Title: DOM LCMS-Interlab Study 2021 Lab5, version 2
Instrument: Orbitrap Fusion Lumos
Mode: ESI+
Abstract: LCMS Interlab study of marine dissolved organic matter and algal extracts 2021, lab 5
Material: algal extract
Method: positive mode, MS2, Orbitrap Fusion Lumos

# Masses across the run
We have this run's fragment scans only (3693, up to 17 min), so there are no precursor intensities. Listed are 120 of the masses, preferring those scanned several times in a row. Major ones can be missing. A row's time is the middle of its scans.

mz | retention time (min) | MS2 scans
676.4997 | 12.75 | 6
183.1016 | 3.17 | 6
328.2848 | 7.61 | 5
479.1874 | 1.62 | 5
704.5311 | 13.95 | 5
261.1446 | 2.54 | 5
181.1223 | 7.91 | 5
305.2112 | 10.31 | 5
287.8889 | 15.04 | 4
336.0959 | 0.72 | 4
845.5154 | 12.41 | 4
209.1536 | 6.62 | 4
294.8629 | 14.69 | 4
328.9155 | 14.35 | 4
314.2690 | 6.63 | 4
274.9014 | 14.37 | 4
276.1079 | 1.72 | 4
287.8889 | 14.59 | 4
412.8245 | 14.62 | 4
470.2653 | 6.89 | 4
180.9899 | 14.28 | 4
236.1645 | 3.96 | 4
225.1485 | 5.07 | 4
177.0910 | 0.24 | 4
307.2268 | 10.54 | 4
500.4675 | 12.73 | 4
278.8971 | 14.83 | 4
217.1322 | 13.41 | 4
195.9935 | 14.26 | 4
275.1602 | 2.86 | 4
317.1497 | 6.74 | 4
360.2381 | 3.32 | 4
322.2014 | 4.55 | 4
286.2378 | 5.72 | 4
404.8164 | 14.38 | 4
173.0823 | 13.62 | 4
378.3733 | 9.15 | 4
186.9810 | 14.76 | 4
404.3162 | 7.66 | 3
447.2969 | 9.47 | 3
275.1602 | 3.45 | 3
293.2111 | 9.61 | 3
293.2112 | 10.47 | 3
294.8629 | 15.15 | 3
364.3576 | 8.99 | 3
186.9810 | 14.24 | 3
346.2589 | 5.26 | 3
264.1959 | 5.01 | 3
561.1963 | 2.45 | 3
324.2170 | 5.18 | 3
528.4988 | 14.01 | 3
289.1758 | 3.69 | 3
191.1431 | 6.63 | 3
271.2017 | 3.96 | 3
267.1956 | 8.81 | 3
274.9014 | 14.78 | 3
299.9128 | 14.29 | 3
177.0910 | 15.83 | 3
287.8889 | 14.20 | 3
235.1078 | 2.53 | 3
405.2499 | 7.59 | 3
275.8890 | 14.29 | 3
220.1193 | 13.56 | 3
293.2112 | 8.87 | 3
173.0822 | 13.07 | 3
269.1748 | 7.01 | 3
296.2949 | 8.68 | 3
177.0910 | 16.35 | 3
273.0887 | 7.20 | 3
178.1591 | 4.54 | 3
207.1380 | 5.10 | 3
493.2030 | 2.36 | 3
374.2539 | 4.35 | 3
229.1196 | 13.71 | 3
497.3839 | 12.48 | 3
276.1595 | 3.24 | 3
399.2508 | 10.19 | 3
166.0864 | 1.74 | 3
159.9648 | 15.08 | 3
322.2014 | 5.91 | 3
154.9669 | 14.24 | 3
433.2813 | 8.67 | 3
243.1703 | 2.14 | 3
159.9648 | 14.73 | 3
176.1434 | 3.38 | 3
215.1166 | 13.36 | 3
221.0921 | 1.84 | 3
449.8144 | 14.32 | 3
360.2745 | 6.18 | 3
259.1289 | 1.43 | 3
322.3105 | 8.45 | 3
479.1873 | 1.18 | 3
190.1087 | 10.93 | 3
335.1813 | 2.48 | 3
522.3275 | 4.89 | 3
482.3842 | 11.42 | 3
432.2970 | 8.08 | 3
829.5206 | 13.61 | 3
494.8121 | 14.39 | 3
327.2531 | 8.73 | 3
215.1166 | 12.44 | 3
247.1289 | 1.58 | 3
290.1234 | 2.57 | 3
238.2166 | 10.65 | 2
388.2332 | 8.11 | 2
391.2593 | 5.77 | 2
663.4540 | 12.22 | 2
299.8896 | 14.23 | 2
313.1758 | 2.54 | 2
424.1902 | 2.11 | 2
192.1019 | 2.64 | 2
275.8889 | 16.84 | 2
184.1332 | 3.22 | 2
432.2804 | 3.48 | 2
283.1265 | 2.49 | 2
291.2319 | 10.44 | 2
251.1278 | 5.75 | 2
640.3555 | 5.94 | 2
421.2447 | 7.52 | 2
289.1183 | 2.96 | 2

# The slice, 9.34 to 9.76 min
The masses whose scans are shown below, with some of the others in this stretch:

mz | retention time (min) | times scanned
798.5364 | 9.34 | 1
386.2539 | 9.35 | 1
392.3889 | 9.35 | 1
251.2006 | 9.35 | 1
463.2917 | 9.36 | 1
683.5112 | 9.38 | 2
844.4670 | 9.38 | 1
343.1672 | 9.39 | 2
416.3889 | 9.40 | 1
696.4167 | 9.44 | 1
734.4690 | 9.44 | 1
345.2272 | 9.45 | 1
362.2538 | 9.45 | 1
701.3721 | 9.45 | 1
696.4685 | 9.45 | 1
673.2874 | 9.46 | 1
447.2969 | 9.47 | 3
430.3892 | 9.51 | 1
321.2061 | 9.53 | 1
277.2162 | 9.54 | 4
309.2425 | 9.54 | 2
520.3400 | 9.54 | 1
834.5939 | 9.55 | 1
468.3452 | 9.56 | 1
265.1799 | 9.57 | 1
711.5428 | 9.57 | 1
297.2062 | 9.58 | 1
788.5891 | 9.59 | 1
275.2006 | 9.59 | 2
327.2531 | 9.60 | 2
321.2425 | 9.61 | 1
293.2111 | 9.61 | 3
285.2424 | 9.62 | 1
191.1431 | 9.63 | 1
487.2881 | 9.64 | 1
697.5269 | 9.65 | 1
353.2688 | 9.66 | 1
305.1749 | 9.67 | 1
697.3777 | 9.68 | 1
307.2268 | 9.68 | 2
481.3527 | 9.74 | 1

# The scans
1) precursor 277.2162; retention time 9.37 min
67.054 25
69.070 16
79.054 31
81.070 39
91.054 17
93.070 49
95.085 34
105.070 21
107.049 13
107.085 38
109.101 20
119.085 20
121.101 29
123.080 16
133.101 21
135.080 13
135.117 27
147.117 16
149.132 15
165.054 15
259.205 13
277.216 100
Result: Composition C18H29O2+; not identified further. Estimated probability 1.00.
Peaks:
- 67.054 C5H7+
- 69.070 C5H9+
- 79.054 C6H7+ (C12H22O2 lost)
- 81.070 C6H9+ (C12H20O2 lost)
- 91.054 C7H7+ (C11H22O2 lost)
- 93.070 C7H9+ (C11H20O2 lost)
- 95.085 C7H11+ (C11H18O2 lost)
- 105.070 C8H9+ (C10H20O2 lost)
- 107.049 C7H7O+ (C11H22O lost)
- 107.085 C8H11+ (C10H18O2 lost)
- 109.101 C8H13+ (C10H16O2 lost)
- 119.085 C9H11+ (C9H18O2 lost)
- 121.101 C9H13+ (C9H16O2 lost)
- 123.080 C8H11O+ (C10H18O lost)
- 133.101 C10H13+ (C8H16O2 lost)
- 135.080 C9H11O+ (C9H18O lost)
- 135.117 C10H15+ (C8H14O2 lost)
- 147.117 C11H15+ (C7H14O2 lost)
- 149.132 C11H17+ (C7H12O2 lost)
- 259.205 C18H27O+ (H2O lost)
- 277.216 C18H29O2+ (precursor)

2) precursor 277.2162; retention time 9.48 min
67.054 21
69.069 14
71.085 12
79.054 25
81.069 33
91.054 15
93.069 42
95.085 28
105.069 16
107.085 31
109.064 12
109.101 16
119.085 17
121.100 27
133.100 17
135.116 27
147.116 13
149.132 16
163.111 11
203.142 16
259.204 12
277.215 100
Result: Composition C18H29O2+; not identified further. Estimated probability 1.00.
Peaks:
- 67.054 C5H7+
- 69.069 C5H9+
- 71.085 C5H11+
- 79.054 C6H7+ (C12H22O2 lost)
- 81.069 C6H9+ (C12H20O2 lost)
- 91.054 C7H7+ (C11H22O2 lost)
- 93.069 C7H9+ (C11H20O2 lost)
- 95.085 C7H11+ (C11H18O2 lost)
- 105.069 C8H9+ (C10H20O2 lost)
- 107.085 C8H11+ (C10H18O2 lost)
- 109.064 C7H9O+ (C11H20O lost)
- 109.101 C8H13+ (C10H16O2 lost)
- 119.085 C9H11+ (C9H18O2 lost)
- 121.100 C9H13+ (C9H16O2 lost)
- 133.100 C10H13+ (C8H16O2 lost)
- 135.116 C10H15+ (C8H14O2 lost)
- 147.116 C11H15+ (C7H14O2 lost)
- 149.132 C11H17+ (C7H12O2 lost)
- 163.111 C11H15O+ (C7H14O lost)
- 203.142 C14H19O+ (C4H10O lost)
- 259.204 C18H27O+ (H2O lost)
- 277.215 C18H29O2+ (precursor)

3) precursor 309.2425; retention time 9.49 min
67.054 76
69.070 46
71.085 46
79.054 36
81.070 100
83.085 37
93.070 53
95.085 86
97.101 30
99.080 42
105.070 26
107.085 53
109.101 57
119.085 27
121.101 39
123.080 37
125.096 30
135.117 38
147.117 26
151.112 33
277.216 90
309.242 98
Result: A weak lead: FA 18:3;O methyl ester, C19H32O3, [M+H]+. Estimated probability 0.62.
Peaks:
- 67.054 C5H7+
- 69.070 C5H9+
- 71.085 C5H11+
- 79.054 C6H7+
- 81.070 C6H9+
- 83.085 C6H11+
- 93.070 C7H9+
- 95.085 C7H11+
- 97.101 C7H13+
- 99.080 C6H11O+
- 105.070 C8H9+
- 107.085 C8H11+
- 109.101 C8H13+
- 119.085 C9H11+ (C10H22O3 lost)
- 121.101 C9H13+ (C10H20O3 lost)
- 123.080 C8H11O+ (C11H22O2 lost)
- 125.096 C8H13O+ (C11H20O2 lost)
- 135.117 C10H15+ (C9H18O3 lost)
- 147.117 C11H15+ (C8H18O3 lost)
- 151.112 C10H15O+ (C9H18O2 lost)
- 277.216 C18H29O2+ (CH4O lost)
- 309.242 C19H33O3+ (precursor)

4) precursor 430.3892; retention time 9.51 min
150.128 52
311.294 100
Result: Tentative composition C25H52NO4+. Estimated probability 0.73.
Peaks:
- 150.128 C10H16N+
- 311.294 C20H39O2+ (C5H13NO2 lost)

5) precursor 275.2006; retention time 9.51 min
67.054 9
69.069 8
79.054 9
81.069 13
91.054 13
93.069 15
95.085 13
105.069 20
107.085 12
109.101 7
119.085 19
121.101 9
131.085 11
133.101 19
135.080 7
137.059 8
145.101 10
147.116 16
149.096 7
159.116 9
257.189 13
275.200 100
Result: Composition C18H27O2+; not identified further. Estimated probability 1.00. Likely class: Fatty Acyls.
Peaks:
- 67.054 C5H7+
- 69.069 C5H9+
- 79.054 C6H7+ (C12H20O2 lost)
- 81.069 C6H9+ (C12H18O2 lost)
- 91.054 C7H7+ (C11H20O2 lost)
- 93.069 C7H9+ (C11H18O2 lost)
- 95.085 C7H11+ (C11H16O2 lost)
- 105.069 C8H9+ (C10H18O2 lost)
- 107.085 C8H11+ (C10H16O2 lost)
- 109.101 C8H13+ (C10H14O2 lost)
- 119.085 C9H11+ (C9H16O2 lost)
- 121.101 C9H13+ (C9H14O2 lost)
- 131.085 C10H11+ (C8H16O2 lost)
- 133.101 C10H13+ (C8H14O2 lost)
- 135.080 C9H11O+ (C9H16O lost)
- 137.059 C8H9O2+ (C10H18 lost)
- 145.101 C11H13+ (C7H14O2 lost)
- 147.116 C11H15+ (C7H12O2 lost)
- 149.096 C10H13O+ (C8H14O lost)
- 159.116 C12H15+ (C6H12O2 lost)
- 257.189 C18H25O+ (H2O lost)
- 275.200 C18H27O2+ (precursor)

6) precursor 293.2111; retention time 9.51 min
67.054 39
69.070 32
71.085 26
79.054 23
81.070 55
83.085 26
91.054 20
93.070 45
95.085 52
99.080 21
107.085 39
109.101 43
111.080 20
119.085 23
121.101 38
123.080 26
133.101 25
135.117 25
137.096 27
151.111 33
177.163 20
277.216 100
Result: Composition C18H29O3+; not identified further. Estimated probability 1.00.
Peaks:
- 67.054 C5H7+
- 69.070 C5H9+
- 71.085 C5H11+
- 79.054 C6H7+
- 81.070 C6H9+
- 83.085 C6H11+
- 91.054 C7H7+
- 93.070 C7H9+
- 95.085 C7H11+ (C11H18O3 lost)
- 99.080 C6H11O+ (C12H18O2 lost)
- 107.085 C8H11+ (C10H18O3 lost)
- 109.101 C8H13+ (C10H16O3 lost)
- 111.080 C7H11O+ (C11H18O2 lost)
- 119.085 C9H11+ (C9H18O3 lost)
- 121.101 C9H13+ (C9H16O3 lost)
- 123.080 C8H11O+ (C10H18O2 lost)
- 133.101 C10H13+ (C8H16O3 lost)
- 135.117 C10H15+ (C8H14O3 lost)
- 137.096 C9H13O+ (C9H16O2 lost)
- 151.111 C10H15O+ (C8H14O2 lost)
- 177.163 C13H21+ (C5H8O3 lost)

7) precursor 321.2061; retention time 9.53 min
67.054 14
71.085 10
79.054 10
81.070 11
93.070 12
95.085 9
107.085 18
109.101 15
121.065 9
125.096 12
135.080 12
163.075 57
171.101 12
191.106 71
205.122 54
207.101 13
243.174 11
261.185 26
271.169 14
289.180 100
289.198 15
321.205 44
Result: Composition C19H29O4+; not identified further. Estimated probability 0.99.
Peaks:
- 67.054 C5H7+
- 71.085 C5H11+
- 79.054 C6H7+
- 81.070 C6H9+
- 93.070 C7H9+
- 95.085 C7H11+
- 107.085 C8H11+
- 109.101 C8H13+
- 121.065 C8H9O+
- 125.096 C8H13O+ (C11H16O3 lost)
- 135.080 C9H11O+ (C10H18O3 lost)
- 163.075 C10H11O2+ (C9H18O2 lost)
- 171.101 C9H15O3+ (C10H14O lost)
- 191.106 C12H15O2+ (C7H14O2 lost)
- 205.122 C13H17O2+ (C6H12O2 lost)
- 207.101 C12H15O3+ (C7H14O lost)
- 243.174 C17H23O+ (C2H6O3 lost)
- 261.185 C17H25O2+ (C2H4O2 lost)
- 271.169 C18H23O2+
- 289.180 C18H25O3+ (CH4O lost)
- 321.205 C19H29O4+ (precursor)

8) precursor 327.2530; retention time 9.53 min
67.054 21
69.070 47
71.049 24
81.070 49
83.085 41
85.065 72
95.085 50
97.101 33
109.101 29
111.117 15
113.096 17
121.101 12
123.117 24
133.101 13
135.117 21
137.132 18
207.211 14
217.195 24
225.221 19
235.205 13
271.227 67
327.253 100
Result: Composition C19H35O4+; not identified further. Estimated probability 0.99.
Peaks:
- 67.054 C5H7+
- 69.070 C5H9+
- 71.049 C4H7O+
- 81.070 C6H9+
- 83.085 C6H11+
- 85.065 C5H9O+
- 95.085 C7H11+
- 97.101 C7H13+
- 109.101 C8H13+
- 111.117 C8H15+
- 113.096 C7H13O+
- 121.101 C9H13+
- 123.117 C9H15+
- 133.101 C10H13+
- 135.117 C10H15+ (C9H20O4 lost)
- 137.132 C10H17+ (C9H18O4 lost)
- 207.211 C15H27+ (C4H8O4 lost)
- 217.195 C16H25+
- 225.221 C15H29O+ (C4H6O3 lost)
- 235.205 C16H27O+ (C3H8O3 lost)
- 271.227 C16H31O3+ (C3H4O lost)
- 327.253 C19H35O4+ (precursor)

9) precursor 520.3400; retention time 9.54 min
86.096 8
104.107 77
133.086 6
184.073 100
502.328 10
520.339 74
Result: lysophosphatidylcholine; LPC 18:2; C26H50NO7P; [M+H]+. Double-bond position and branching are not determined.
Peaks:
- 86.096 C5H12N+
- 104.107 C5H14NO+
- 184.073 C5H15NO4P+
- 502.328 C26H49NO6P+ (H2O lost)
- 520.339 C26H51NO7P+ (precursor)

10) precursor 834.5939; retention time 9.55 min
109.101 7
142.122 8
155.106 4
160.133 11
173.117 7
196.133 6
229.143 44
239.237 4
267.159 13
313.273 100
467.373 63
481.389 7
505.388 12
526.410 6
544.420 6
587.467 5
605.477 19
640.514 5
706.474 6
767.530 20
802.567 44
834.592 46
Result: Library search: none. No formula scored well. Neutral losses: CH4O to 802.567. Small ions: 173.117 C9H17O3+, 160.133 C8H18NO2+, 142.122 C8H16NO+, 109.101 C8H13+.

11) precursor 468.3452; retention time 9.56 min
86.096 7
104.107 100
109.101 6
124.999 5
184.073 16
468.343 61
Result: Probably LPC O-15:0, C23H50NO6P, as [M+H]+. Estimated probability 0.72.
Peaks:
- 86.096 C5H12N+
- 104.107 C5H14NO+
- 109.101 C8H13+
- 124.999 C2H6O4P+
- 184.073 C5H15NO4P+
- 468.343 C23H51NO6P+ (precursor)

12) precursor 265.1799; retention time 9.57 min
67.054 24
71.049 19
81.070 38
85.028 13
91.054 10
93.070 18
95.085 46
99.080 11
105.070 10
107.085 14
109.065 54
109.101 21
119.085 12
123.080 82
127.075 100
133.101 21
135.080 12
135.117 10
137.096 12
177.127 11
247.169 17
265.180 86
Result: Composition C16H25O3+; not identified further. Estimated probability 1.00.
Peaks:
- 67.054 C5H7+ (C11H18O3 lost)
- 71.049 C4H7O+ (C12H18O2 lost)
- 81.070 C6H9+ (C10H16O3 lost)
- 85.028 C4H5O2+ (C12H20O lost)
- 91.054 C7H7+ (C9H18O3 lost)
- 93.070 C7H9+ (C9H16O3 lost)
- 95.085 C7H11+ (C9H14O3 lost)
- 99.080 C6H11O+ (C10H14O2 lost)
- 105.070 C8H9+ (C8H16O3 lost)
- 107.085 C8H11+ (C8H14O3 lost)
- 109.065 C7H9O+ (C9H16O2 lost)
- 109.101 C8H13+ (C8H12O3 lost)
- 119.085 C9H11+ (C7H14O3 lost)
- 123.080 C8H11O+ (C8H14O2 lost)
- 127.075 C7H11O2+ (C9H14O lost)
- 133.101 C10H13+ (C6H12O3 lost)
- 135.080 C9H11O+ (C7H14O2 lost)
- 135.117 C10H15+ (C6H10O3 lost)
- 137.096 C9H13O+ (C7H12O2 lost)
- 177.127 C12H17O+ (C4H8O2 lost)
- 247.169 C16H23O2+ (H2O lost)
- 265.180 C16H25O3+ (precursor)

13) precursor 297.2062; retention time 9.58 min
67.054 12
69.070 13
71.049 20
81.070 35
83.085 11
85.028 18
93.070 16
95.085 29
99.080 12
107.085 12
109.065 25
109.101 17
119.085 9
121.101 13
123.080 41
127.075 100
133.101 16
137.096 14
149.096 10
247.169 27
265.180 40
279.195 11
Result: Tentative composition C17H29O4+. Estimated probability 0.82.
Peaks:
- 67.054 C5H7+
- 69.070 C5H9+
- 71.049 C4H7O+
- 81.070 C6H9+
- 83.085 C6H11+
- 85.028 C4H5O2+
- 93.070 C7H9+
- 95.085 C7H11+
- 99.080 C6H11O+ (C11H18O3 lost)
- 107.085 C8H11+ (C9H18O4 lost)
- 109.065 C7H9O+ (C10H20O3 lost)
- 109.101 C8H13+ (C9H16O4 lost)
- 119.085 C9H11+ (C8H18O4 lost)
- 121.101 C9H13+ (C8H16O4 lost)
- 123.080 C8H11O+ (C9H18O3 lost)
- 127.075 C7H11O2+ (C10H18O2 lost)
- 133.101 C10H13+ (C7H16O4 lost)
- 137.096 C9H13O+ (C8H16O3 lost)
- 149.096 C10H13O+ (C7H16O3 lost)
- 247.169 C16H23O2+
- 265.180 C16H25O3+ (CH4O lost)
- 279.195 C17H27O3+ (H2O lost)

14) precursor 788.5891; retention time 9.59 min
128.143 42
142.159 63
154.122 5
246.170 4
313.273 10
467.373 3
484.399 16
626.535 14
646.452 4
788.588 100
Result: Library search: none. No formula scored well. Neutral losses: C6H10O5 to 626.535. Small ions: 154.122 C9H16NO+, 142.159 C9H20N+, 128.143 C8H18N+.

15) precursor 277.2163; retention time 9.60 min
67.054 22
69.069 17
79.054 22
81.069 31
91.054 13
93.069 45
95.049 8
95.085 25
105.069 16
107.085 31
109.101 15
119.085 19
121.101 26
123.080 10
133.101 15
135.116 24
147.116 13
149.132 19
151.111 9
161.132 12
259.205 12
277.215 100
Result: Composition C18H29O2+; not identified further. Estimated probability 1.00.
Peaks:
- 67.054 C5H7+
- 69.069 C5H9+
- 79.054 C6H7+ (C12H22O2 lost)
- 81.069 C6H9+ (C12H20O2 lost)
- 91.054 C7H7+ (C11H22O2 lost)
- 93.069 C7H9+ (C11H20O2 lost)
- 95.049 C6H7O+ (C12H22O lost)
- 95.085 C7H11+ (C11H18O2 lost)
- 105.069 C8H9+ (C10H20O2 lost)
- 107.085 C8H11+ (C10H18O2 lost)
- 109.101 C8H13+ (C10H16O2 lost)
- 119.085 C9H11+ (C9H18O2 lost)
- 121.101 C9H13+ (C9H16O2 lost)
- 123.080 C8H11O+ (C10H18O lost)
- 133.101 C10H13+ (C8H16O2 lost)
- 135.116 C10H15+ (C8H14O2 lost)
- 147.116 C11H15+ (C7H14O2 lost)
- 149.132 C11H17+ (C7H12O2 lost)
- 151.111 C10H15O+ (C8H14O lost)
- 161.132 C12H17+ (C6H12O2 lost)
- 259.205 C18H27O+ (H2O lost)
- 277.215 C18H29O2+ (precursor)

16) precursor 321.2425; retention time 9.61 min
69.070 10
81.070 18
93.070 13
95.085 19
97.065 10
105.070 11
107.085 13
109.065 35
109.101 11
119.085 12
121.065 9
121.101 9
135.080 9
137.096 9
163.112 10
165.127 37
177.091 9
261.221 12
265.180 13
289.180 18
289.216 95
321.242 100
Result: Ion C20H33O3+, likely [M+H]+ of C20H32O3; structure open. Estimated probability 0.82.
Peaks:
- 69.070 C5H9+
- 81.070 C6H9+
- 93.070 C7H9+
- 95.085 C7H11+
- 97.065 C6H9O+
- 105.070 C8H9+
- 107.085 C8H11+
- 109.065 C7H9O+
- 109.101 C8H13+
- 119.085 C9H11+
- 121.065 C8H9O+
- 121.101 C9H13+
- 135.080 C9H11O+ (C11H22O2 lost)
- 137.096 C9H13O+ (C11H20O2 lost)
- 163.112 C11H15O+ (C9H18O2 lost)
- 165.127 C11H17O+ (C9H16O2 lost)
- 177.091 C11H13O2+ (C9H20O lost)
- 261.221 C18H29O+ (C2H4O2 lost)
- 265.180 C16H25O3+ (C4H8 lost)
- 289.216 C19H29O2+ (CH4O lost)
- 321.242 C20H33O3+ (precursor)

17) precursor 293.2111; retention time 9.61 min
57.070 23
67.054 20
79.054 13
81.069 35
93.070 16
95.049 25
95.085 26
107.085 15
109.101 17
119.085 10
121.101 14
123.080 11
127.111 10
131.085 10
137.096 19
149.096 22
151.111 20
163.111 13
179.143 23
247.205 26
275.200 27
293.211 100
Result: Composition C18H29O3+; not identified further. Estimated probability 1.00.
Peaks:
- 57.070 C4H9+
- 67.054 C5H7+
- 79.054 C6H7+
- 81.069 C6H9+
- 93.070 C7H9+
- 95.049 C6H7O+ (C12H22O2 lost)
- 95.085 C7H11+ (C11H18O3 lost)
- 107.085 C8H11+ (C10H18O3 lost)
- 109.101 C8H13+ (C10H16O3 lost)
- 119.085 C9H11+ (C9H18O3 lost)
- 121.101 C9H13+ (C9H16O3 lost)
- 123.080 C8H11O+ (C10H18O2 lost)
- 127.111 C8H15O+ (C10H14O2 lost)
- 131.085 C10H11+ (C8H18O3 lost)
- 137.096 C9H13O+ (C9H16O2 lost)
- 149.096 C10H13O+ (C8H16O2 lost)
- 151.111 C10H15O+ (C8H14O2 lost)
- 163.111 C11H15O+ (C7H14O2 lost)
- 179.143 C12H19O+ (C6H10O2 lost)
- 247.205 C17H27O+ (CH2O2 lost)
- 275.200 C18H27O2+ (H2O lost)
- 293.211 C18H29O3+ (precursor)

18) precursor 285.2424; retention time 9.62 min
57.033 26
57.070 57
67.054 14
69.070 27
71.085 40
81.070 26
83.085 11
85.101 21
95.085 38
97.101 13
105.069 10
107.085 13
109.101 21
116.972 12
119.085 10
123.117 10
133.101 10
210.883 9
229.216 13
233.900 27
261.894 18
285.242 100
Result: Tentative composition C17H33O3+. This spectrum alone may not be enough to confirm it. Estimated probability 0.68.
Peaks:
- 57.033 C3H5O+
- 57.070 C4H9+
- 67.054 C5H7+
- 69.070 C5H9+
- 71.085 C5H11+
- 81.070 C6H9+
- 83.085 C6H11+
- 85.101 C6H13+
- 95.085 C7H11+ (C10H22O3 lost)
- 97.101 C7H13+ (C10H20O3 lost)
- 105.069 C8H9+
- 107.085 C8H11+
- 109.101 C8H13+ (C9H20O3 lost)
- 119.085 C9H11+
- 123.117 C9H15+ (C8H18O3 lost)
- 133.101 C10H13+
- 229.216 C14H29O2+ (C3H4O lost)
- 285.242 C17H33O3+ (precursor)

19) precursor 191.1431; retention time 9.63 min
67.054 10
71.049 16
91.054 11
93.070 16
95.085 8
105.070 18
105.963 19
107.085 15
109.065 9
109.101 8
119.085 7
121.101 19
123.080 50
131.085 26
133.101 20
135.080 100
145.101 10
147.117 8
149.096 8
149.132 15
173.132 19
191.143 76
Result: Composition C13H19O+; not identified further. Estimated probability 1.00.
Peaks:
- 67.054 C5H7+ (C8H12O lost)
- 71.049 C4H7O+ (C9H12 lost)
- 91.054 C7H7+ (C6H12O lost)
- 93.070 C7H9+ (C6H10O lost)
- 95.085 C7H11+ (C6H8O lost)
- 105.070 C8H9+ (C5H10O lost)
- 107.085 C8H11+ (C5H8O lost)
- 109.065 C7H9O+ (C6H10 lost)
- 109.101 C8H13+ (C5H6O lost)
- 119.085 C9H11+ (C4H8O lost)
- 121.101 C9H13+ (C4H6O lost)
- 123.080 C8H11O+ (C5H8 lost)
- 131.085 C10H11+ (C3H8O lost)
- 133.101 C10H13+ (C3H6O lost)
- 135.080 C9H11O+ (C4H8 lost)
- 145.101 C11H13+ (C2H6O lost)
- 147.117 C11H15+ (C2H4O lost)
- 149.096 C10H13O+ (C3H6 lost)
- 149.132 C11H17+ (C2H2O lost)
- 173.132 C13H17+ (H2O lost)
- 191.143 C13H19O+ (precursor)

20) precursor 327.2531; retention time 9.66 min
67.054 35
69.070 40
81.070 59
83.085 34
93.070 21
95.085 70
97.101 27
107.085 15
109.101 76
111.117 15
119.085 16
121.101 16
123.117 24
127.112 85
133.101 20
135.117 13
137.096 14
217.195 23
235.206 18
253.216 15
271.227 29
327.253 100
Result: A weak lead: MG 16:1;O, C19H36O5, [M+H-H2O]+. Estimated probability 0.53.
Peaks:
- 67.054 C5H7+
- 69.070 C5H9+
- 81.070 C6H9+
- 83.085 C6H11+
- 93.070 C7H9+
- 95.085 C7H11+
- 97.101 C7H13+
- 107.085 C8H11+
- 109.101 C8H13+
- 111.117 C8H15+
- 119.085 C9H11+
- 121.101 C9H13+
- 123.117 C9H15+
- 127.112 C8H15O+
- 133.101 C10H13+
- 135.117 C10H15+ (C9H20O4 lost)
- 137.096 C9H13O+ (C10H22O3 lost)
- 217.195 C16H25+
- 235.206 C16H27O+ (C3H8O3 lost)
- 253.216 C16H29O2+ (C3H6O2 lost)
- 271.227 C16H31O3+ (C3H4O lost)
- 327.253 C19H35O4+ (precursor)

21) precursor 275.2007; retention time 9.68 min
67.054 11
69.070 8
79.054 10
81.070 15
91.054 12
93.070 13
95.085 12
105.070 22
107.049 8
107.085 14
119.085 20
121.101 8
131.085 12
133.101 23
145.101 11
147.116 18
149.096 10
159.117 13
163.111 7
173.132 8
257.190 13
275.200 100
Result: Composition C18H27O2+; not identified further. Possibly formed in the source. Estimated probability 1.00.
Peaks:
- 67.054 C5H7+
- 69.070 C5H9+
- 79.054 C6H7+ (C12H20O2 lost)
- 81.070 C6H9+ (C12H18O2 lost)
- 91.054 C7H7+ (C11H20O2 lost)
- 93.070 C7H9+ (C11H18O2 lost)
- 95.085 C7H11+ (C11H16O2 lost)
- 105.070 C8H9+ (C10H18O2 lost)
- 107.049 C7H7O+ (C11H20O lost)
- 107.085 C8H11+ (C10H16O2 lost)
- 119.085 C9H11+ (C9H16O2 lost)
- 121.101 C9H13+ (C9H14O2 lost)
- 131.085 C10H11+ (C8H16O2 lost)
- 133.101 C10H13+ (C8H14O2 lost)
- 145.101 C11H13+ (C7H14O2 lost)
- 147.116 C11H15+ (C7H12O2 lost)
- 149.096 C10H13O+ (C8H14O lost)
- 159.117 C12H15+ (C6H12O2 lost)
- 163.111 C11H15O+ (C7H12O lost)
- 173.132 C13H17+ (C5H10O2 lost)
- 257.190 C18H25O+ (H2O lost)
- 275.200 C18H27O2+ (precursor)

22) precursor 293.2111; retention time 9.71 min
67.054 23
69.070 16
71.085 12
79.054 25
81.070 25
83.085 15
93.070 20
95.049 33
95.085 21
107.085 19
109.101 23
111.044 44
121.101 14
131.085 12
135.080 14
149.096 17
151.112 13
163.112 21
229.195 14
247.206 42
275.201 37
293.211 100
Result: Composition C18H29O3+; not identified further. Possibly formed in the source. Estimated probability 0.99.
Peaks:
- 67.054 C5H7+
- 69.070 C5H9+
- 71.085 C5H11+
- 79.054 C6H7+
- 81.070 C6H9+
- 83.085 C6H11+
- 93.070 C7H9+
- 95.049 C6H7O+ (C12H22O2 lost)
- 95.085 C7H11+ (C11H18O3 lost)
- 107.085 C8H11+ (C10H18O3 lost)
- 109.101 C8H13+ (C10H16O3 lost)
- 111.044 C6H7O2+ (C12H22O lost)
- 121.101 C9H13+ (C9H16O3 lost)
- 131.085 C10H11+ (C8H18O3 lost)
- 135.080 C9H11O+ (C9H18O2 lost)
- 149.096 C10H13O+ (C8H16O2 lost)
- 151.112 C10H15O+ (C8H14O2 lost)
- 163.112 C11H15O+ (C7H14O2 lost)
- 229.195 C17H25+ (CH2O2 + H2O lost)
- 247.206 C17H27O+ (CH2O2 lost)
- 275.201 C18H27O2+ (H2O lost)
- 293.211 C18H29O3+ (precursor)

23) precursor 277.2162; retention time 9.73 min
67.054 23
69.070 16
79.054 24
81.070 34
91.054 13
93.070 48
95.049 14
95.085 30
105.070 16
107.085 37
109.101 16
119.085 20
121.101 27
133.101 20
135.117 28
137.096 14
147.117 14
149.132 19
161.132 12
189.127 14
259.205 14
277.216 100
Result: Composition C18H29O2+; not identified further. Estimated probability 1.00.
Peaks:
- 67.054 C5H7+
- 69.070 C5H9+
- 79.054 C6H7+ (C12H22O2 lost)
- 81.070 C6H9+ (C12H20O2 lost)
- 91.054 C7H7+ (C11H22O2 lost)
- 93.070 C7H9+ (C11H20O2 lost)
- 95.049 C6H7O+ (C12H22O lost)
- 95.085 C7H11+ (C11H18O2 lost)
- 105.070 C8H9+ (C10H20O2 lost)
- 107.085 C8H11+ (C10H18O2 lost)
- 109.101 C8H13+ (C10H16O2 lost)
- 119.085 C9H11+ (C9H18O2 lost)
- 121.101 C9H13+ (C9H16O2 lost)
- 133.101 C10H13+ (C8H16O2 lost)
- 135.117 C10H15+ (C8H14O2 lost)
- 137.096 C9H13O+ (C9H16O lost)
- 147.117 C11H15+ (C7H14O2 lost)
- 149.132 C11H17+ (C7H12O2 lost)
- 161.132 C12H17+ (C6H12O2 lost)
- 189.127 C13H17O+ (C5H12O lost)
- 259.205 C18H27O+ (H2O lost)
- 277.216 C18H29O2+ (precursor)

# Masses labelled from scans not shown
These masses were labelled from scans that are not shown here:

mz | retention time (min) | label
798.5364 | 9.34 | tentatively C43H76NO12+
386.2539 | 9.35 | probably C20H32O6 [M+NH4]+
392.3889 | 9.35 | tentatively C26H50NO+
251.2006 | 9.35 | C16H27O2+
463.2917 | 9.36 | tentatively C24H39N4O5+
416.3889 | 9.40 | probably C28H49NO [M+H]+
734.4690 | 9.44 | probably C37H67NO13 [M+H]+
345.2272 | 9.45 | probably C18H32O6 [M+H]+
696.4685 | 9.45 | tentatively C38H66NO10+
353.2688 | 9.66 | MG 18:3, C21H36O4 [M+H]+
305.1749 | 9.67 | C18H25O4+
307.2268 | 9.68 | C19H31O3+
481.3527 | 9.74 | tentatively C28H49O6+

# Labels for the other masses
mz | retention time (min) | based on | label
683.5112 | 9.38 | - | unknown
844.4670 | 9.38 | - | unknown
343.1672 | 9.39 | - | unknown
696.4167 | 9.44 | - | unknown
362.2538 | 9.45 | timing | probably [M+NH4]+ of the molecule that gives 345.2272 (C18H32O6)
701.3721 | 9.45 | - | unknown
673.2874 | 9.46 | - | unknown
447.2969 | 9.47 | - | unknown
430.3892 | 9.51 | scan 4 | tentatively C25H52NO4+
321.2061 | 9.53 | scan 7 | C19H29O4+
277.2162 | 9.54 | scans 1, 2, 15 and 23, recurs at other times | C18H29O2+ (perhaps background, or a peak's tail)
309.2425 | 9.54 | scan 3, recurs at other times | tentatively FA 18:3;O methyl ester, C19H32O3 [M+H]+ (perhaps background, or a peak's tail)
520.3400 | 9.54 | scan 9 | LPC 18:2, C26H50NO7P [M+H]+
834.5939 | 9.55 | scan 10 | unknown
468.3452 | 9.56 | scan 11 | likely LPC O-15:0, C23H50NO6P [M+H]+
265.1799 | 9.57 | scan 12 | C16H25O3+
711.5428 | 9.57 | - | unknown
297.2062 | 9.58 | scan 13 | tentatively C17H29O4+
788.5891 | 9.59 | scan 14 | unknown
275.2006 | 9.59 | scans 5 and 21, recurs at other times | C18H27O2+ (perhaps background, or a peak's tail)
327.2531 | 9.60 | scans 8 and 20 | tentatively MG 16:1;O, C19H36O5 [M+H-H2O]+
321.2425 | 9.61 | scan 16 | probably C20H32O3 [M+H]+
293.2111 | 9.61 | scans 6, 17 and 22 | C18H29O3+
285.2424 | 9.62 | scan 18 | tentatively C17H33O3+
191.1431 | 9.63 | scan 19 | C13H19O+
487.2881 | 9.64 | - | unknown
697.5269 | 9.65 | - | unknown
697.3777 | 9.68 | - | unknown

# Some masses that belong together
- At 9.45 min, 2 masses probably come from one molecule, C18H32O6: 345.2272 [M+H]+ and 362.2538 [M+NH4]+.